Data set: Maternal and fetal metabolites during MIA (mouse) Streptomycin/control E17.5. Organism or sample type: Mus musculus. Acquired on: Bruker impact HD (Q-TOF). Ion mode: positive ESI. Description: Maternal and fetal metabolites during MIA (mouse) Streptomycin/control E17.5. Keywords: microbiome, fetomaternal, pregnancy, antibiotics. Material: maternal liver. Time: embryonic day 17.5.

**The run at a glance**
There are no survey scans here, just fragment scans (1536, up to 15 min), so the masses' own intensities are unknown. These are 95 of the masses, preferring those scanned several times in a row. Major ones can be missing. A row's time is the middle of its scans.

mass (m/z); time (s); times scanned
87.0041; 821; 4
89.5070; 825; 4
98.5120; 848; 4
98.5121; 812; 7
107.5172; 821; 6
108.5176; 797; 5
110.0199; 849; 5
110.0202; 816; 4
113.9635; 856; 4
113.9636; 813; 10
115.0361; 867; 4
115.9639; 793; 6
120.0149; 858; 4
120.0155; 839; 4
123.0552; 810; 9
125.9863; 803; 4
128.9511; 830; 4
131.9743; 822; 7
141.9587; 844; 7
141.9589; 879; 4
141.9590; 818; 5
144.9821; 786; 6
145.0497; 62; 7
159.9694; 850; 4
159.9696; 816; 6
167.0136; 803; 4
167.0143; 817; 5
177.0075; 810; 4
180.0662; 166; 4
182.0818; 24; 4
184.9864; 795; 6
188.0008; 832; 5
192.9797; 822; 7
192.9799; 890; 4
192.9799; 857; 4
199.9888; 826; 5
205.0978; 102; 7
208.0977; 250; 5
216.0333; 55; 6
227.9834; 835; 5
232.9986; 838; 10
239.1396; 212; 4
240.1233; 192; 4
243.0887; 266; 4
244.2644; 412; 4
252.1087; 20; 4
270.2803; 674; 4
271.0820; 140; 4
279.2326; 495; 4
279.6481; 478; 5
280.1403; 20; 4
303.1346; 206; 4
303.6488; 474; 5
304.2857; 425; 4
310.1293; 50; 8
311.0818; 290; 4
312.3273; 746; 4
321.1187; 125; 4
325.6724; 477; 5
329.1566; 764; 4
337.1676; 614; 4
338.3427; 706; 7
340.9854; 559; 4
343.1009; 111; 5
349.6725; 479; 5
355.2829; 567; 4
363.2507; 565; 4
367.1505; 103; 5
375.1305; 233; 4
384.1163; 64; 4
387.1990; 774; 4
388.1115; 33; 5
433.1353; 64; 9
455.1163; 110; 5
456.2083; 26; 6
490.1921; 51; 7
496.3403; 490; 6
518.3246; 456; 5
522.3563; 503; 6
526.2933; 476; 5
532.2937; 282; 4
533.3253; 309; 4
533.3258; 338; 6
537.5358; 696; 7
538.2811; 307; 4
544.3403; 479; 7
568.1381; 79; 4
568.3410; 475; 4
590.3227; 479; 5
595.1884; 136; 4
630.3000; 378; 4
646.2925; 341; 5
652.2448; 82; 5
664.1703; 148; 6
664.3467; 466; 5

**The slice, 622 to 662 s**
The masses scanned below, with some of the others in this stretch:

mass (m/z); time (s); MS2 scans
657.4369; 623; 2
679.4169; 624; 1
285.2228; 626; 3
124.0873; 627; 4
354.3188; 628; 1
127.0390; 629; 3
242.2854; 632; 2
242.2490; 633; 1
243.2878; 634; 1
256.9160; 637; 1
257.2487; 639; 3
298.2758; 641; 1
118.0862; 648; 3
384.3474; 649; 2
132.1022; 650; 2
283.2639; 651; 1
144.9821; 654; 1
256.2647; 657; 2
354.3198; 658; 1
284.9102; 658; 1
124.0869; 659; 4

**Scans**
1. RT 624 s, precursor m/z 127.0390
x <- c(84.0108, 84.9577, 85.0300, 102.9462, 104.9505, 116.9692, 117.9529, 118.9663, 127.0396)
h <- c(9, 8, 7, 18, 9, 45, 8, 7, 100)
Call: Ion formula probably C6H7O3+. A better scan would help confirm this.

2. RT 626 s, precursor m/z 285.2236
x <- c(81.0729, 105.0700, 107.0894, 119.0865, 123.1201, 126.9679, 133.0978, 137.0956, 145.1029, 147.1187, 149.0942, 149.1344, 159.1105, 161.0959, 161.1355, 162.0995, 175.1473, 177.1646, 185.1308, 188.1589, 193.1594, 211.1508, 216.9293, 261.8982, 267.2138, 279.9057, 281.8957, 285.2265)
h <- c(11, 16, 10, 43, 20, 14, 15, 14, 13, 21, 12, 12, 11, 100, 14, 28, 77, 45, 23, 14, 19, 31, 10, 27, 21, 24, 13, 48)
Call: Ion formula probably C20H29O+.
Peak formulas, by exact mass:
  105.0700 C8H9+ (loss of C12H20O)
  119.0865 C9H11+ (loss of C11H18O)
  137.0956 C9H13O+ (loss of C11H16)
  145.1029 C11H13+ (loss of C9H16O)
  161.0959 C11H13O+ (loss of C9H16)
  175.1473 C13H19+ (loss of C7H10O)
  177.1646 C13H21+ (loss of C7H8O)
  193.1594 C13H21O+ (loss of C7H8)

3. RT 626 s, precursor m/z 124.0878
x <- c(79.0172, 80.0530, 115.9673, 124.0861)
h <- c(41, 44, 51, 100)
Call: Ion formula probably C6H10N3+. A better scan would help confirm this.

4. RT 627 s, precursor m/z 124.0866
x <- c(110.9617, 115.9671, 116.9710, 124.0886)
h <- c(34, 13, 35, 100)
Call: Ion formula probably C6H10N3+.

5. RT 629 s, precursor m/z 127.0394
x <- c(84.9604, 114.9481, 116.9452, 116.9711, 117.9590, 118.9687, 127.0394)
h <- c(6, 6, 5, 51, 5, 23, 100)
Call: Likely inorganic or metal-containing ion.

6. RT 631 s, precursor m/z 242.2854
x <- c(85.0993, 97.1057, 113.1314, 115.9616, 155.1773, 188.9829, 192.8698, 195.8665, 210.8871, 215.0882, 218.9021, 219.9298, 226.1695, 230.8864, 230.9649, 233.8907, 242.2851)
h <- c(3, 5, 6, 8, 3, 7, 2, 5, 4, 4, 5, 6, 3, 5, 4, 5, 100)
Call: The ion is C16H36N+. A better scan would help confirm this.

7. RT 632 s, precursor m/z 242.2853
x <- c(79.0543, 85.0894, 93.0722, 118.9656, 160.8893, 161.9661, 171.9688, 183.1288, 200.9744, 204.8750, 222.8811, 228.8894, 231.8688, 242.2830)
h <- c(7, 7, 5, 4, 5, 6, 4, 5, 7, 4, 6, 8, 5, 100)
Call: Ion formula probably C16H36N+. A better scan would help confirm this.

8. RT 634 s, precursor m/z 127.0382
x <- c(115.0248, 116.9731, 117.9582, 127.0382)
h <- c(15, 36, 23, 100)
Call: Ion formula probably C6H7O3+. A better scan would help confirm this.

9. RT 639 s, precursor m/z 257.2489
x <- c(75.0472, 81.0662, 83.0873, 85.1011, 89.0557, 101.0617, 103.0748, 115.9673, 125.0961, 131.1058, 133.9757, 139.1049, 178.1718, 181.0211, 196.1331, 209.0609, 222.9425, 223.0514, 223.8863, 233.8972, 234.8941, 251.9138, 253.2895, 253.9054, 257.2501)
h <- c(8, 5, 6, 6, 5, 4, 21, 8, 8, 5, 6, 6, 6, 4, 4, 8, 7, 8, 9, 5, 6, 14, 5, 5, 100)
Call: C16H33O2+; most likely C16H32O2 as [M+H]+. No structure assigned.

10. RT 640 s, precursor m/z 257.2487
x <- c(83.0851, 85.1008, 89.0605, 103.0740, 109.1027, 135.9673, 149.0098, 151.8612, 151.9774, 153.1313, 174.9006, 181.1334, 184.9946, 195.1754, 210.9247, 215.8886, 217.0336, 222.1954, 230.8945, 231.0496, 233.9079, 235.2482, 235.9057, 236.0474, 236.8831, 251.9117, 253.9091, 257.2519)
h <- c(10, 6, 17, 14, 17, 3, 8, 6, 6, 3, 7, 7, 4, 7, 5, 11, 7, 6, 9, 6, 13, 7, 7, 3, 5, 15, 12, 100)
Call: Fragments with one fitting formula: 89.0605 C4H9O2+, 85.1008 C6H13+, 83.0851 C6H11+.

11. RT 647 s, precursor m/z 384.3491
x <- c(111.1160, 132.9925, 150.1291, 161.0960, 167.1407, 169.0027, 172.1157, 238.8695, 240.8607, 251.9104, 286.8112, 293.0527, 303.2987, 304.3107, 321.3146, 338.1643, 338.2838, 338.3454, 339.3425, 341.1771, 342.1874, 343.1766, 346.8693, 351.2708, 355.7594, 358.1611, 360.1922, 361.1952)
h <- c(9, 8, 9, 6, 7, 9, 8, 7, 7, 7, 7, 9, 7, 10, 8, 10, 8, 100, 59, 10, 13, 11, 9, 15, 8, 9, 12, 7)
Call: Ion formula probably C23H46NO3+.

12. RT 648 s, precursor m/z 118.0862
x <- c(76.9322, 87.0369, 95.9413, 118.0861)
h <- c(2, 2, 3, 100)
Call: The ion is C5H12NO2+.

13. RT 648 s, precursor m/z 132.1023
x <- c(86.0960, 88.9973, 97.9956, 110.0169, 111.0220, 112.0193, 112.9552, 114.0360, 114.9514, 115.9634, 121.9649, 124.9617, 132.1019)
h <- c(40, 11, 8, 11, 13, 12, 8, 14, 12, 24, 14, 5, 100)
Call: C6H14NO2+; most likely C6H13NO2 as [M+H]+. No structure assigned.

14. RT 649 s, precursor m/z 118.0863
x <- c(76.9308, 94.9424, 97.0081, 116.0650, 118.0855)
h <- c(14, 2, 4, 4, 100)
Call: The ion is C5H12NO2+.

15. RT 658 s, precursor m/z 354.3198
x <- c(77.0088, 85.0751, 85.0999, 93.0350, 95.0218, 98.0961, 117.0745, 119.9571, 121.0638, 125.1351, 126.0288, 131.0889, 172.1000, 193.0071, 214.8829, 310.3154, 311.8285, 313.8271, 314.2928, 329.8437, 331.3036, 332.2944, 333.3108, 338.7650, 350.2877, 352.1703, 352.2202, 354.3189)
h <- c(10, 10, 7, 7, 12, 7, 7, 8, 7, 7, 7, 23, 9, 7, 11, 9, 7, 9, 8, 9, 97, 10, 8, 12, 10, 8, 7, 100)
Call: Fragments with one fitting formula: 98.0961 C6H12N+, 93.0350 C6H5O+, 85.0751 C4H9N2+.

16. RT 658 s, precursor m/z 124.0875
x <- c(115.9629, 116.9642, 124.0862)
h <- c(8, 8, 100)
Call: Ion formula probably C6H10N3+. A better scan would help confirm this.

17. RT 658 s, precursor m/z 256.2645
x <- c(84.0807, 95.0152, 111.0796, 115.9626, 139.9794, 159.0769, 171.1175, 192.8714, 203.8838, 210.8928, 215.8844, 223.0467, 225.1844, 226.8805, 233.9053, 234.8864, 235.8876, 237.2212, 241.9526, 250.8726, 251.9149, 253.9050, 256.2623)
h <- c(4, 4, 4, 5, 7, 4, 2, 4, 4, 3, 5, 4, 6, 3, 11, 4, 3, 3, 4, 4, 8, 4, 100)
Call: Fragments with one fitting formula: 84.0807 C5H10N+.

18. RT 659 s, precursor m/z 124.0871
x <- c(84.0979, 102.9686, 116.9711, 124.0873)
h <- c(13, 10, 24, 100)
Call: Ion formula probably C6H10N3+.

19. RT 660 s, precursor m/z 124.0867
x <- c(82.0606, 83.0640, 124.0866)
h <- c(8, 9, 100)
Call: The ion is C6H10N3+. A better scan would help confirm this.

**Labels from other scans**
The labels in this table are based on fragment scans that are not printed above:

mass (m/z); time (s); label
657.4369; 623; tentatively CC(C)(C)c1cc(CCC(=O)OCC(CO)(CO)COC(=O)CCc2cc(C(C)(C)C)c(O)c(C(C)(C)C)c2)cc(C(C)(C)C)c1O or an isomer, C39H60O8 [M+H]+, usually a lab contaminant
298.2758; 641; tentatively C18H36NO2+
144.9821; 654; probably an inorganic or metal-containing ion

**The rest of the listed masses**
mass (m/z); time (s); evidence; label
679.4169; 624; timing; probably [M+Na]+ of the molecule that gives 657.4369 (C39H60O8), usually a lab contaminant
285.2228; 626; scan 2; tentatively C20H29O+
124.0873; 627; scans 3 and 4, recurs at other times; tentatively C6H10N3+ (perhaps background, or a peak's tail)
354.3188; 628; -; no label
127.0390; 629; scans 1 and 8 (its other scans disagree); tentatively C6H7O3+
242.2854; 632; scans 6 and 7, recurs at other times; probably C16H36N+ (perhaps background, or a peak's tail)
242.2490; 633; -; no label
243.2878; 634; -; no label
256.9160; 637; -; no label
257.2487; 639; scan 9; probably C16H32O2 [M+H]+
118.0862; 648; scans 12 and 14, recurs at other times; probably C5H12NO2+ (perhaps background, or a peak's tail)
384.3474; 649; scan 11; tentatively C23H46NO3+
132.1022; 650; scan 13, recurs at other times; probably C6H13NO2 [M+H]+ (perhaps background, or a peak's tail)
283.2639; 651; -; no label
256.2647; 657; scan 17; no label
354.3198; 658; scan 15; no label
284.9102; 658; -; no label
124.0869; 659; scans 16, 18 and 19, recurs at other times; tentatively C6H10N3+ (perhaps background, or a peak's tail)

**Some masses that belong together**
- At 623 s, 2 masses probably come from one molecule, tentatively CC(C)(C)c1cc(CCC(=O)OCC(CO)(CO)COC(=O)CCc2cc(C(C)(C)C)c(O)c(C(C)(C)C)c2)cc(C(C)(C)C)c1O or an isomer (C39H60O8), usually a lab contaminant: 657.4369 [M+H]+ and 679.4169 [M+Na]+.